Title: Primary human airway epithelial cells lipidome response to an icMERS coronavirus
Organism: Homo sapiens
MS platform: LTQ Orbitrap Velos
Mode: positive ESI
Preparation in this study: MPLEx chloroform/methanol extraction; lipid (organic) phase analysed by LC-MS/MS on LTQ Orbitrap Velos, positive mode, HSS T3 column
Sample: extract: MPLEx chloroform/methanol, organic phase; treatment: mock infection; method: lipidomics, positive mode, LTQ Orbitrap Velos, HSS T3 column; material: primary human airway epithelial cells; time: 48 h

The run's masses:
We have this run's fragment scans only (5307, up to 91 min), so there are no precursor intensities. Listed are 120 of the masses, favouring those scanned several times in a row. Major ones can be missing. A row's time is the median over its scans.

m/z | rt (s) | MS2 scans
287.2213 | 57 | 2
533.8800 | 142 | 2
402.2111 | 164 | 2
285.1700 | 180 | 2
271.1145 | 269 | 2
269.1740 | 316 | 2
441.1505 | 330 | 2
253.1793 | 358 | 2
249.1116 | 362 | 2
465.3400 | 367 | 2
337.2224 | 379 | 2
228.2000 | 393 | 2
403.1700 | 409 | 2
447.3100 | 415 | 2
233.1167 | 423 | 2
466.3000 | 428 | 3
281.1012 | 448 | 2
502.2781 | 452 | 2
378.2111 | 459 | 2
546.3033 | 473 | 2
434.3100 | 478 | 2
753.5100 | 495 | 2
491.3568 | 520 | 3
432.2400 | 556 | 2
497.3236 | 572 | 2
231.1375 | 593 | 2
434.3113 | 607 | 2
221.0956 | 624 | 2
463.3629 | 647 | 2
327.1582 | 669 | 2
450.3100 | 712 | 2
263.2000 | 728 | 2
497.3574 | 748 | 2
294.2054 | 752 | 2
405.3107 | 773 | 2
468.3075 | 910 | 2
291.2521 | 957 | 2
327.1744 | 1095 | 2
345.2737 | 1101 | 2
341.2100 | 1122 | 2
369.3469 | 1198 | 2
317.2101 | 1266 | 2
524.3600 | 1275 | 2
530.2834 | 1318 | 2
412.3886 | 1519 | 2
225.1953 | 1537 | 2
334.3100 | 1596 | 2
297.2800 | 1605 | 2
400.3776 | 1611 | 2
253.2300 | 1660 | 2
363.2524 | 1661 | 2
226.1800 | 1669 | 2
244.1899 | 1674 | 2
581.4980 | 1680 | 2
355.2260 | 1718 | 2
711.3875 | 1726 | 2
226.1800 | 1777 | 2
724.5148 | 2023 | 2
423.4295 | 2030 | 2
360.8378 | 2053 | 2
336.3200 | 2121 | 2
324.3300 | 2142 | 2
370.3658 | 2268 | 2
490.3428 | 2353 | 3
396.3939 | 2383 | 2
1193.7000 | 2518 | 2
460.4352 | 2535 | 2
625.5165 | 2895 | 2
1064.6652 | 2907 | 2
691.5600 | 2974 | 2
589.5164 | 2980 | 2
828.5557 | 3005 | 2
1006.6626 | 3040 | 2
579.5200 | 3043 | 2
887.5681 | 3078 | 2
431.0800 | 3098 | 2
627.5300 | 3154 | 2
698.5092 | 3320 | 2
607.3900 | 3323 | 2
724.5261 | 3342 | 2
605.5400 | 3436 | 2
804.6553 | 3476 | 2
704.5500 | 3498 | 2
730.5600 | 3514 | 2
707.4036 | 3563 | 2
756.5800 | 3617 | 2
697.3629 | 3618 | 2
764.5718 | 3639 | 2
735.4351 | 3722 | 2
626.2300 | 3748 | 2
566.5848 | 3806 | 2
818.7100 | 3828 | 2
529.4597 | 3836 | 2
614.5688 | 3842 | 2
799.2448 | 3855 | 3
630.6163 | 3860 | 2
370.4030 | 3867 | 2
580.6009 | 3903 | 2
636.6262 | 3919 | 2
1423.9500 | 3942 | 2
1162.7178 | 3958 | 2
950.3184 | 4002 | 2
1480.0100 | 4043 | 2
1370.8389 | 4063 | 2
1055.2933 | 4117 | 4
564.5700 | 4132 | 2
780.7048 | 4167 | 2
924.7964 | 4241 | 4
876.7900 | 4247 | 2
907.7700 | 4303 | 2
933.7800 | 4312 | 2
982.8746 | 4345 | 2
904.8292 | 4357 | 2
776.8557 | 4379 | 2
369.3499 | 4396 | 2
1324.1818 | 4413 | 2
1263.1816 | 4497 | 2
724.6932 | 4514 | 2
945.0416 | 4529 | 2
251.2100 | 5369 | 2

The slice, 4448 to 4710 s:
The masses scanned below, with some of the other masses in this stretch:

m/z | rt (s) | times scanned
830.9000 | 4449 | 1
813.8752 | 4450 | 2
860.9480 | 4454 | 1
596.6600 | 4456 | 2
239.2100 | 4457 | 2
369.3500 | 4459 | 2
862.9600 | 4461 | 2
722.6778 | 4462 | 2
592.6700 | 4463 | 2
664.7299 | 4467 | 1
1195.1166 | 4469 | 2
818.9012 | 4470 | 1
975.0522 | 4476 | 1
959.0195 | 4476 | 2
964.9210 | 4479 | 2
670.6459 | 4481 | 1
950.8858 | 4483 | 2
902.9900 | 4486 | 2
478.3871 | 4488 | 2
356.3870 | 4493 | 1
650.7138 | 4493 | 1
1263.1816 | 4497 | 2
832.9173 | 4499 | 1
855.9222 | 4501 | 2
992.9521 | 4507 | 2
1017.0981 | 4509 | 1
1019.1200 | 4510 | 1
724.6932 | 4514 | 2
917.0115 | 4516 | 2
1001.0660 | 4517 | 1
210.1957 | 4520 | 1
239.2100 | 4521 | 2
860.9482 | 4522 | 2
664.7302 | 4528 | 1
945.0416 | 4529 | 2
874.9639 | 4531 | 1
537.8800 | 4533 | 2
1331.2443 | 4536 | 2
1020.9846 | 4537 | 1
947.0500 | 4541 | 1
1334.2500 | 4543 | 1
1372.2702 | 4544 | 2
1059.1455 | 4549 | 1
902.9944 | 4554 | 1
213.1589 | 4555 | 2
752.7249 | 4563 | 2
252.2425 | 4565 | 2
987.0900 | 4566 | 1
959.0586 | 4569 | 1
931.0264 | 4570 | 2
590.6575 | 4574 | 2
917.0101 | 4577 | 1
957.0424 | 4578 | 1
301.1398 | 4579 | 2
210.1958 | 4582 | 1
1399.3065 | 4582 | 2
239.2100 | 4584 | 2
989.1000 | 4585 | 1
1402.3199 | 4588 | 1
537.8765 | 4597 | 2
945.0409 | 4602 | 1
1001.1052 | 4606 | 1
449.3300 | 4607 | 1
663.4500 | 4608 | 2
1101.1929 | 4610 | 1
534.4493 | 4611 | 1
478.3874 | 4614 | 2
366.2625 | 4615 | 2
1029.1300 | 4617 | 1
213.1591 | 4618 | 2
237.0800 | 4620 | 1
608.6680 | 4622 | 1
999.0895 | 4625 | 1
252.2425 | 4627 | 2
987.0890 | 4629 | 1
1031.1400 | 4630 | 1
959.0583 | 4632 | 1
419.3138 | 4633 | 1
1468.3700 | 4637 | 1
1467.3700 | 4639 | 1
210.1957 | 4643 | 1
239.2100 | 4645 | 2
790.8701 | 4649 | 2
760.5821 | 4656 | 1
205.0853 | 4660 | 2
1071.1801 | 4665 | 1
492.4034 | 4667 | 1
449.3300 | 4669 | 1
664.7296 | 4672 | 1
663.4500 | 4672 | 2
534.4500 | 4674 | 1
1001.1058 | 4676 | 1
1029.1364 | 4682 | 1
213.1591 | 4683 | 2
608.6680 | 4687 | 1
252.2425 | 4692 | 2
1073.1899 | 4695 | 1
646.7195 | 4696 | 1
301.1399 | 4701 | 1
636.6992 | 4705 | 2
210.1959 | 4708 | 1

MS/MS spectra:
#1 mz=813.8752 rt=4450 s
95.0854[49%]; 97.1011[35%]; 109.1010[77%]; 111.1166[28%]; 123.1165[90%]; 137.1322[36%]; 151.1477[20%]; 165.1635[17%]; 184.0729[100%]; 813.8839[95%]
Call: By mass alone: 165.1635 C12H21+, 151.1477 C11H19+, 137.1322 C10H17+, 123.1165 C9H15+, 111.1166 C8H15+, 109.1010 C8H13+, 97.1011 C7H13+, 95.0854 C7H11+. No confident formula. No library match.

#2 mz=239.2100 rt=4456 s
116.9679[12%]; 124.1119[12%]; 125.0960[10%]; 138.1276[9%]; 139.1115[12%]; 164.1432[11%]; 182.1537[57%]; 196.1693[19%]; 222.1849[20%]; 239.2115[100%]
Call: Likely formula C14H26N2O ([M+H]+, ion C14H27N2O+).
Peaks:
- 124.1119 C8H14N+
- 125.0960 C8H13O+
- 138.1276 C9H16N+
- 139.1115 C9H15O+
- 164.1432 C11H18N+
- 182.1537 C11H20NO+
- 196.1693 C12H22NO+
- 222.1849 C14H24NO+
- 239.2115 C14H27N2O+ precursor

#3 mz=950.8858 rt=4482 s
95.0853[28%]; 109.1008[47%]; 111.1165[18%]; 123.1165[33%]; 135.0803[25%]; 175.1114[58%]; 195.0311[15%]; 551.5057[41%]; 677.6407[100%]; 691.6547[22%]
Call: By mass alone: 135.0803 C9H11O+, 123.1165 C9H15+, 111.1165 C8H15+, 109.1008 C8H13+, 95.0853 C7H11+. No confident formula. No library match.

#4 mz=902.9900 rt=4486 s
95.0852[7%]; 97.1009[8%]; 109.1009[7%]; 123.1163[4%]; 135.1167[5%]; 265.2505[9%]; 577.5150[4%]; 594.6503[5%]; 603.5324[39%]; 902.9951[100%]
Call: By mass alone: 135.1167 C10H15+, 123.1163 C9H15+, 109.1009 C8H13+, 97.1009 C7H13+, 95.0852 C7H11+. No confident formula. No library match.

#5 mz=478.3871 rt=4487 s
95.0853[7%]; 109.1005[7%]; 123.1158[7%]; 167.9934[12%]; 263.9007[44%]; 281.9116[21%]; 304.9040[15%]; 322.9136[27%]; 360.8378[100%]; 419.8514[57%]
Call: By mass alone: 123.1158 C9H15+, 109.1005 C8H13+, 95.0853 C7H11+. No confident formula. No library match.

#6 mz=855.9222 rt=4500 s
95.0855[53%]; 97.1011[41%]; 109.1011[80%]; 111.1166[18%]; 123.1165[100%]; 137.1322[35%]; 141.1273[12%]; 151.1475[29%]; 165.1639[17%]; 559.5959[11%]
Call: By mass alone: 165.1639 C12H21+, 151.1475 C11H19+, 141.1273 C9H17O+, 137.1322 C10H17+, 123.1165 C9H15+, 111.1166 C8H15+, 109.1011 C8H13+, 97.1011 C7H13+, 95.0855 C7H11+. No confident formula. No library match.

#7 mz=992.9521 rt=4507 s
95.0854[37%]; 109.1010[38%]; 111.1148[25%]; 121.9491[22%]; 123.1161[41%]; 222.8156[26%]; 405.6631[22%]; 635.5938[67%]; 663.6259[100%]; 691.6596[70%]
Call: triacylglycerol; TG 60:0; C63H122O6; [M+NH4]+. Only the total of carbons and double bonds is known.
Peaks:
- 95.0854 C7H11+
- 109.1010 C8H13+
- 123.1161 C9H15+
- 635.5938 C41H79O4+
- 663.6259 C43H83O4+
- 691.6596 C45H87O4+

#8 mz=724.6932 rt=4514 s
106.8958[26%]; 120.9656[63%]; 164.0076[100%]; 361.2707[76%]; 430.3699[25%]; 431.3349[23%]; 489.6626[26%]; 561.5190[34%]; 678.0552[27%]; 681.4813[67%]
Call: Best ion formula, uncertain: C49H90NO2+. This scan alone may not settle the call.

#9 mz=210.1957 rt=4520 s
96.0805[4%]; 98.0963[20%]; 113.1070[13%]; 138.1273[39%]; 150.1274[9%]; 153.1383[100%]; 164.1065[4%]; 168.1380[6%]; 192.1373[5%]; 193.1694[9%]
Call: Likely formula C12H23N3 ([M+H]+, ion C12H24N3+).
Peaks:
- 96.0805 C6H10N+
- 98.0963 C6H12N+
- 113.1070 C6H13N2+
- 138.1273 C9H16N+
- 150.1274 C10H16N+
- 153.1383 C9H17N2+
- 193.1694 C12H21N2+

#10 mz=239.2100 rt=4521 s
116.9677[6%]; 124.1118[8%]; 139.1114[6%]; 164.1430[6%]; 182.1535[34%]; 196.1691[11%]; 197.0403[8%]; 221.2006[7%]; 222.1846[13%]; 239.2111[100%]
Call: The ion is C14H27N2O+.
Peaks:
- 124.1118 C8H14N+
- 139.1114 C9H15O+
- 164.1430 C11H18N+
- 182.1535 C11H20NO+
- 196.1691 C12H22NO+
- 221.2006 C14H25N2+
- 222.1846 C14H24NO+
- 239.2111 C14H27N2O+ precursor

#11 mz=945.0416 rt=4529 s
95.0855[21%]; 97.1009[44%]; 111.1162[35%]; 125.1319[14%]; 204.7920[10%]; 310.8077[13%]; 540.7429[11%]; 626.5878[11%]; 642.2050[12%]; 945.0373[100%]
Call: By mass alone: 125.1319 C9H17+, 111.1162 C8H15+, 97.1009 C7H13+, 95.0855 C7H11+. No confident formula. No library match.

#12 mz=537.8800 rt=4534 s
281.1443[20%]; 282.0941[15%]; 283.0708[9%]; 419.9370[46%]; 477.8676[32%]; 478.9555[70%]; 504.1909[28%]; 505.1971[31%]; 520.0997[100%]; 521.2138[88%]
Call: Reads as inorganic or metal-containing ion. This scan alone may not settle the call.

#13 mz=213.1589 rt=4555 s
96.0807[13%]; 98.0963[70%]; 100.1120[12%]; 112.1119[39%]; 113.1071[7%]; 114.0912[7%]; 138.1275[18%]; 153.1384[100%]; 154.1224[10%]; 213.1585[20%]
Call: Likely formula C11H20N2O2 ([M+H]+, ion C11H21N2O2+).
Peaks:
- 96.0807 C6H10N+
- 98.0963 C6H12N+
- 100.1120 C6H14N+
- 112.1119 C7H14N+
- 113.1071 C6H13N2+
- 114.0912 C6H12NO+
- 138.1275 C9H16N+
- 153.1384 C9H17N2+
- 154.1224 C9H16NO+
- 213.1585 C11H21N2O2+ precursor

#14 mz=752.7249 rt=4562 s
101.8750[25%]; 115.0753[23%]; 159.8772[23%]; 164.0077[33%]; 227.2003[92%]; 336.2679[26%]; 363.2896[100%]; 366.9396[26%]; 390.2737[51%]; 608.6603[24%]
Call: Best ion formula, uncertain: C51H94NO2+.

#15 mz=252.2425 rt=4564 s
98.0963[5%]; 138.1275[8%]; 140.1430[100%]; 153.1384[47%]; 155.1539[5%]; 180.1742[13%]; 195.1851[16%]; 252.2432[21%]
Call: Likely formula C15H29N3 ([M+H]+, ion C15H30N3+).
Peaks:
- 98.0963 C6H12N+
- 138.1275 C9H16N+
- 140.1430 C9H18N+
- 153.1384 C9H17N2+
- 155.1539 C9H19N2+
- 180.1742 C12H22N+
- 195.1851 C12H23N2+
- 252.2432 C15H30N3+ precursor

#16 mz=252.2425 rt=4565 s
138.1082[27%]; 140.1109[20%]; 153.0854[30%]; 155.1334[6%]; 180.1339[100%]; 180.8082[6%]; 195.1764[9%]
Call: The ion is C15H30N3+. This scan alone may not settle the call. Some main peaks are unassigned, so the spectrum may be mixed.

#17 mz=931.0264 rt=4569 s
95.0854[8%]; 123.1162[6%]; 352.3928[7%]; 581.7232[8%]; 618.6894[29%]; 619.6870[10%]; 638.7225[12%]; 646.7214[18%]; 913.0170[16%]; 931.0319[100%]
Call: Mass differences fit H2O to 913.0170. By mass alone: 123.1162 C9H15+, 95.0854 C7H11+. No confident formula. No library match.

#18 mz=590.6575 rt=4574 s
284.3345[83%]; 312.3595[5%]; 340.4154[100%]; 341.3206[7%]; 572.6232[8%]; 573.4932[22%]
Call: The ion is C41H84N+. This scan alone may not settle the call.

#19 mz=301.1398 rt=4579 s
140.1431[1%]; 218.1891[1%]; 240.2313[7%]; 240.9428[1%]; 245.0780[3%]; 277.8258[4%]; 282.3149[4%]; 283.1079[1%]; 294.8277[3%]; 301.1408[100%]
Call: Mass differences fit C4H8 to 245.0780. By mass alone: 140.1431 C9H18N+. No confident formula. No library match.

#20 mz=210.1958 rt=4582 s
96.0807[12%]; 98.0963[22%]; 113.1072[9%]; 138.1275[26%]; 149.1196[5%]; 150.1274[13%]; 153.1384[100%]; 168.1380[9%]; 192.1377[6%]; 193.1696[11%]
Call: Likely formula C12H23N3 ([M+H]+, ion C12H24N3+).
Peaks:
- 96.0807 C6H10N+
- 98.0963 C6H12N+
- 113.1072 C6H13N2+
- 138.1275 C9H16N+
- 150.1274 C10H16N+
- 153.1384 C9H17N2+
- 193.1696 C12H21N2+

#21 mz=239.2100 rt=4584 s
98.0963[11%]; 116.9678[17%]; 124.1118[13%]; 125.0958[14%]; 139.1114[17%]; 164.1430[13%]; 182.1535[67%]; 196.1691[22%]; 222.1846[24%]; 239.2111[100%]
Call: The ion is C14H27N2O+.
Peaks:
- 98.0963 C6H12N+
- 124.1118 C8H14N+
- 125.0958 C8H13O+
- 139.1114 C9H15O+
- 164.1430 C11H18N+
- 182.1535 C11H20NO+
- 196.1691 C12H22NO+
- 222.1846 C14H24NO+
- 239.2111 C14H27N2O+ precursor

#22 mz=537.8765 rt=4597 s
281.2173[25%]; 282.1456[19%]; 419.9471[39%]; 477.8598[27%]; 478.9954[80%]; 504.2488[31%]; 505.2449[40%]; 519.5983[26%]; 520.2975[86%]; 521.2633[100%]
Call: Reads as inorganic or metal-containing ion. This scan alone may not settle the call.

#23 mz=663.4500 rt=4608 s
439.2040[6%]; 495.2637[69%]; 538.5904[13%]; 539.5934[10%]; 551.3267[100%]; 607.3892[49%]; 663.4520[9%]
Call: [M+H]+ of C42H63O4P, probably Tris(2,4-di-tert-butylphenyl)phosphate, CC(C)(C)c1ccc(OP(=O)(Oc2ccc(C(C)(C)C)cc2C(C)(C)C)Oc2ccc(C(C)(C)C)cc2C(C)(C)C)c(C(C)(C)C)c1.
Peaks:
- 439.2040 C26H32O4P+
- 495.2637 C30H40O4P+
- 551.3267 C34H48O4P+
- 607.3892 C38H56O4P+
- 663.4520 C42H64O4P+ precursor
Candidates for C42H63O4P [M+H]+, with the chance of each:
- Tris(2,4-di-tert-butylphenyl)phosphate, CC(C)(C)c1ccc(OP(=O)(Oc2ccc(C(C)(C)C)cc2C(C)(C)C)Oc2ccc(C(C)(C)C)cc2C(C)(C)C)c(C(C)(C)C)c1, p=0.78
- tris(3,5-ditert-butylphenyl) phosphate, CC(C)(C)c1cc(OP(=O)(Oc2cc(C(C)(C)C)cc(C(C)(C)C)c2)Oc2cc(C(C)(C)C)cc(C(C)(C)C)c2)cc(C(C)(C)C)c1, p=0.04
- other, p=0.18

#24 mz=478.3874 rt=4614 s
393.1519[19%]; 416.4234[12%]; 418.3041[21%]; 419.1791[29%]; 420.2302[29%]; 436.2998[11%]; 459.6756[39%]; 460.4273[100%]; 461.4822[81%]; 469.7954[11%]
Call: Best ion formula, uncertain: C29H52NO4+. Some main peaks are unassigned, so the spectrum may be mixed.

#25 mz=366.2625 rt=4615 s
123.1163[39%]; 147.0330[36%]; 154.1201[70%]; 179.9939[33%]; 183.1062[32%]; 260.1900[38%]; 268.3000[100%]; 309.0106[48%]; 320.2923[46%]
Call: Best ion formula, uncertain: C21H36NO4+. This scan alone may not settle the call.

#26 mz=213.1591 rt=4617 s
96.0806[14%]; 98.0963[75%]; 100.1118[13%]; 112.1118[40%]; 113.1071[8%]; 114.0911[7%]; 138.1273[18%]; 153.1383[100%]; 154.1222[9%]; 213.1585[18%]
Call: The ion is C11H21N2O2+.
Peaks:
- 96.0806 C6H10N+
- 98.0963 C6H12N+
- 100.1118 C6H14N+
- 112.1118 C7H14N+
- 113.1071 C6H13N2+
- 114.0911 C6H12NO+
- 138.1273 C9H16N+
- 153.1383 C9H17N2+
- 154.1222 C9H16NO+
- 213.1585 C11H21N2O2+ precursor

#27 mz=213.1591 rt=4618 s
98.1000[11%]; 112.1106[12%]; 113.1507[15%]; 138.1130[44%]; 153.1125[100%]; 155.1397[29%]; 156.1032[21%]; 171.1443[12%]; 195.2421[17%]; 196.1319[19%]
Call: Best ion formula, uncertain: C11H21N2O2+. Some main peaks are unassigned, so the spectrum may be mixed.

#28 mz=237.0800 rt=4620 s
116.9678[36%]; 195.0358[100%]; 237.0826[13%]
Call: Reads as inorganic or metal-containing ion.

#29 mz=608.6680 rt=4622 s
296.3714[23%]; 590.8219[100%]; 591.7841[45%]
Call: Reads as inorganic or metal-containing ion.

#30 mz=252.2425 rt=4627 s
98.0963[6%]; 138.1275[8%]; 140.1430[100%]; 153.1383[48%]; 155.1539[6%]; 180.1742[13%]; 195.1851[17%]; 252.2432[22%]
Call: Likely formula C15H29N3 ([M+H]+, ion C15H30N3+).
Peaks:
- 98.0963 C6H12N+
- 138.1275 C9H16N+
- 140.1430 C9H18N+
- 153.1383 C9H17N2+
- 155.1539 C9H19N2+
- 180.1742 C12H22N+
- 195.1851 C12H23N2+
- 252.2432 C15H30N3+ precursor

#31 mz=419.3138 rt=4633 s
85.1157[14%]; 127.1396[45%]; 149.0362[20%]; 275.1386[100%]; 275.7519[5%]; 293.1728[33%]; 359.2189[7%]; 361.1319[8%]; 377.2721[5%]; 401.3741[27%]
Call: Best ion formula, uncertain: C26H43O4+. This scan alone may not settle the call. Some main peaks are unassigned, so the spectrum may be mixed.

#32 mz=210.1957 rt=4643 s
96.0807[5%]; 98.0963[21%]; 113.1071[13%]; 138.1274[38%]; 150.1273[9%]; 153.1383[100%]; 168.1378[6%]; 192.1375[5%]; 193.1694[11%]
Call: Likely formula C12H23N3 ([M+H]+, ion C12H24N3+).
Peaks:
- 96.0807 C6H10N+
- 98.0963 C6H12N+
- 113.1071 C6H13N2+
- 138.1274 C9H16N+
- 150.1273 C10H16N+
- 153.1383 C9H17N2+
- 193.1694 C12H21N2+

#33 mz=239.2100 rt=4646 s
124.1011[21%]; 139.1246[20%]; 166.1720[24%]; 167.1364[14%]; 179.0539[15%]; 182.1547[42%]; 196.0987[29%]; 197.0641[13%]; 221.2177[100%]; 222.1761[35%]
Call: The ion is C14H27N2O+. This scan alone may not settle the call. Some main peaks are unassigned, so the spectrum may be mixed.

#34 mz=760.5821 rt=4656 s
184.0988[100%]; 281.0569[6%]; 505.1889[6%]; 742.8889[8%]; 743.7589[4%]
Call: Best ion formula, uncertain: C42H83NO8P+. Some main peaks are unassigned, so the spectrum may be mixed.

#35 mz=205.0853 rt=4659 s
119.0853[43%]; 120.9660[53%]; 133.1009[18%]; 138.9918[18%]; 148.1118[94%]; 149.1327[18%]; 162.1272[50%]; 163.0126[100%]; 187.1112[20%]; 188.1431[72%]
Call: Mass differences fit C3H2O3 to 119.0853. By mass alone: 133.1009 C10H13+, 119.0853 C9H11+. No confident formula. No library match.

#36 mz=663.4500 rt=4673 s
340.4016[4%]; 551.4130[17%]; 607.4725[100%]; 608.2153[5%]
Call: The ion is C42H64O4P+. This scan alone may not settle the call.

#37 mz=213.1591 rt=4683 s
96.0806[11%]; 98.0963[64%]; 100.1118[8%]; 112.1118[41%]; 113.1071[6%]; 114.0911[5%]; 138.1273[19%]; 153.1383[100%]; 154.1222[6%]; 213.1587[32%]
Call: Likely formula C11H20N2O2 ([M+H]+, ion C11H21N2O2+).
Peaks:
- 96.0806 C6H10N+
- 98.0963 C6H12N+
- 100.1118 C6H14N+
- 112.1118 C7H14N+
- 113.1071 C6H13N2+
- 114.0911 C6H12NO+
- 138.1273 C9H16N+
- 153.1383 C9H17N2+
- 154.1222 C9H16NO+
- 213.1587 C11H21N2O2+ precursor

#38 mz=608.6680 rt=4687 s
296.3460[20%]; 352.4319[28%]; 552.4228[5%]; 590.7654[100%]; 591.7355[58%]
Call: Best ion formula, uncertain: C41H86NO+.

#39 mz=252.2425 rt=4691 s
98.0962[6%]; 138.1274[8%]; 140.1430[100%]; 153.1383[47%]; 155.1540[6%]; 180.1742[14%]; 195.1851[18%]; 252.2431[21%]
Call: Likely formula C15H29N3 ([M+H]+, ion C15H30N3+).
Peaks:
- 98.0962 C6H12N+
- 138.1274 C9H16N+
- 140.1430 C9H18N+
- 153.1383 C9H17N2+
- 155.1540 C9H19N2+
- 180.1742 C12H22N+
- 195.1851 C12H23N2+
- 252.2431 C15H30N3+ precursor

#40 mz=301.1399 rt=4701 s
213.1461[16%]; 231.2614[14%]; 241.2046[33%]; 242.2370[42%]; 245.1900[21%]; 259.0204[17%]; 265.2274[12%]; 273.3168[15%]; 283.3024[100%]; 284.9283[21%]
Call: Best ion formula, uncertain: C16H22NaO4+.

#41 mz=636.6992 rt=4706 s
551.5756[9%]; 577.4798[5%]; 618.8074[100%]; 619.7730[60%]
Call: Best ion formula, uncertain: C43H90NO+.

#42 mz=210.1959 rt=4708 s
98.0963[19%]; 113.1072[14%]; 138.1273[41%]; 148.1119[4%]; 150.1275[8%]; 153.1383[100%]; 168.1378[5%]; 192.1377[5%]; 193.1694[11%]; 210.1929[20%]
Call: Likely formula C12H23N3 ([M+H]+, ion C12H24N3+).
Peaks:
- 98.0963 C6H12N+
- 113.1072 C6H13N2+
- 138.1273 C9H16N+
- 150.1275 C10H16N+
- 153.1383 C9H17N2+
- 193.1694 C12H21N2+

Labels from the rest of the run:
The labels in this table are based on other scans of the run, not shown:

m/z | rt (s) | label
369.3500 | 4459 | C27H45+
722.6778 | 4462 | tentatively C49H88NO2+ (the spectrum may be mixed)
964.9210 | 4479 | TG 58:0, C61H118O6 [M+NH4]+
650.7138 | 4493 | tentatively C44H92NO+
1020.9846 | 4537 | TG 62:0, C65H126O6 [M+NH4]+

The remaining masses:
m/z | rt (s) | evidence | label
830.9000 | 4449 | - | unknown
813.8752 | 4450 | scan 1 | unknown
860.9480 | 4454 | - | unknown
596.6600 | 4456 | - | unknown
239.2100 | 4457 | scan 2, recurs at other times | probably C14H26N2O [M+H]+ (perhaps background, or a peak's tail)
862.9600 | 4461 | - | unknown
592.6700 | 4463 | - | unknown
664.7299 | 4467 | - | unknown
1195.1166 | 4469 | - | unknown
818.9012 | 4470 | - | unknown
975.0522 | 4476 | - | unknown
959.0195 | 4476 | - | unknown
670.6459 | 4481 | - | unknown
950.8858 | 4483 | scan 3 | unknown
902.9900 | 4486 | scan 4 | unknown
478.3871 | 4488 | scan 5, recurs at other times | unknown (perhaps background, or a peak's tail)
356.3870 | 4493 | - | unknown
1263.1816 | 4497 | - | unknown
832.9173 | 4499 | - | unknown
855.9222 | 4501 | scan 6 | unknown
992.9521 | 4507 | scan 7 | TG 60:0, C63H122O6 [M+NH4]+
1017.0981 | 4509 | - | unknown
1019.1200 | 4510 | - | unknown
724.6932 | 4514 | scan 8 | tentatively C49H90NO2+
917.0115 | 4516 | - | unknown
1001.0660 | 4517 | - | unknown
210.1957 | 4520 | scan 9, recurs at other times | probably C12H23N3 [M+H]+ (perhaps background, or a peak's tail)
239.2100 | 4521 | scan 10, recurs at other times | C14H27N2O+ (perhaps background, or a peak's tail)
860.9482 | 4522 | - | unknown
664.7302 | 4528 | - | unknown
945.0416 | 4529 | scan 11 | unknown
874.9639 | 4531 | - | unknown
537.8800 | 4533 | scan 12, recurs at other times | probably an inorganic or metal-containing ion (perhaps background, or a peak's tail)
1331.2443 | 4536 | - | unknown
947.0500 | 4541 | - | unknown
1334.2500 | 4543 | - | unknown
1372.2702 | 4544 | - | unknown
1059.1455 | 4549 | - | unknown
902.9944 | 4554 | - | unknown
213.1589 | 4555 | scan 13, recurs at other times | probably C11H20N2O2 [M+H]+ (perhaps background, or a peak's tail)
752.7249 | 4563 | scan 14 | tentatively C51H94NO2+
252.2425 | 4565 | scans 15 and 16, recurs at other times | probably C15H29N3 [M+H]+ (perhaps background, or a peak's tail)
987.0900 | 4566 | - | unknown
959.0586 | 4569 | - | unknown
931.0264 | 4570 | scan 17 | unknown
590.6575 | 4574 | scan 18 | probably C41H84N+
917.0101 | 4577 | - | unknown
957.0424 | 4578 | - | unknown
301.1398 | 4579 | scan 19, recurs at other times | unknown (perhaps background, or a peak's tail)
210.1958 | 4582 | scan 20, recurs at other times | probably C12H23N3 [M+H]+ (perhaps background, or a peak's tail)
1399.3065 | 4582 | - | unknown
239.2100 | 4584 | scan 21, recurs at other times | C14H27N2O+ (perhaps background, or a peak's tail)
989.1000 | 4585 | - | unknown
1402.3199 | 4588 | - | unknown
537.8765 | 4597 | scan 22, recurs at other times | probably an inorganic or metal-containing ion (perhaps background, or a peak's tail)
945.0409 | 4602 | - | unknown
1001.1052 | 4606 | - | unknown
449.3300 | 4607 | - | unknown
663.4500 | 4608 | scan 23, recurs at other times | likely Tris(2,4-di-tert-butylphenyl)phosphate, C42H63O4P [M+H]+, usually a lab contaminant (perhaps background, or a peak's tail)
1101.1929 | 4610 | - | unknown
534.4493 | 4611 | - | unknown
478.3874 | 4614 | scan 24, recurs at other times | tentatively C29H52NO4+ (the spectrum may be mixed) (perhaps background, or a peak's tail)
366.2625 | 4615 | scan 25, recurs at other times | tentatively C21H36NO4+ (perhaps background, or a peak's tail)
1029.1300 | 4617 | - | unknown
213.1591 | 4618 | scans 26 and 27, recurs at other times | C11H21N2O2+ (perhaps background, or a peak's tail)
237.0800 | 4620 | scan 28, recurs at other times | probably an inorganic or metal-containing ion (perhaps background, or a peak's tail)
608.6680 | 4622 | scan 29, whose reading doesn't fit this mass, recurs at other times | unknown (perhaps background, or a peak's tail)
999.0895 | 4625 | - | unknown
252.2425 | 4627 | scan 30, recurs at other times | probably C15H29N3 [M+H]+ (perhaps background, or a peak's tail)
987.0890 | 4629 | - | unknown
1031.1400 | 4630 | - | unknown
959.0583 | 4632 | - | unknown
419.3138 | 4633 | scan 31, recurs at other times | tentatively C26H43O4+ (the spectrum may be mixed) (perhaps background, or a peak's tail)
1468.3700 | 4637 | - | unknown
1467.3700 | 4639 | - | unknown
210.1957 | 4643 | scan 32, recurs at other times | probably C12H23N3 [M+H]+ (perhaps background, or a peak's tail)
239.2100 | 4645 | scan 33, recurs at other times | probably C14H27N2O+ (the spectrum may be mixed) (perhaps background, or a peak's tail)
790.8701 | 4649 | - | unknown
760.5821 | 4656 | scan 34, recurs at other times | tentatively C42H83NO8P+ (the spectrum may be mixed) (perhaps background, or a peak's tail)
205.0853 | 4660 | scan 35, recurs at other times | unknown (perhaps background, or a peak's tail)
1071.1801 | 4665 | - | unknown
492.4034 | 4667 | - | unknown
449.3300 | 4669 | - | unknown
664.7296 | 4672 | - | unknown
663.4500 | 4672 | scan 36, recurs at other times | probably C42H64O4P+ (perhaps background, or a peak's tail)
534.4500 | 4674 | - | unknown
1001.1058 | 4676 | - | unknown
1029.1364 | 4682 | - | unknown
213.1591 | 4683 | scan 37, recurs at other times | probably C11H20N2O2 [M+H]+ (perhaps background, or a peak's tail)
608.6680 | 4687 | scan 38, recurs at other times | tentatively C41H86NO+ (perhaps background, or a peak's tail)
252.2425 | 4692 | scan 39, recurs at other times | probably C15H29N3 [M+H]+ (perhaps background, or a peak's tail)
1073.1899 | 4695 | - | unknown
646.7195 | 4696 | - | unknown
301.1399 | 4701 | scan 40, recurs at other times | tentatively C16H22NaO4+ (perhaps background, or a peak's tail)
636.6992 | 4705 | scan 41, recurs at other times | tentatively C43H90NO+ (perhaps background, or a peak's tail)
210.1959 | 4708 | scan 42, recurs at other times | probably C12H23N3 [M+H]+ (perhaps background, or a peak's tail)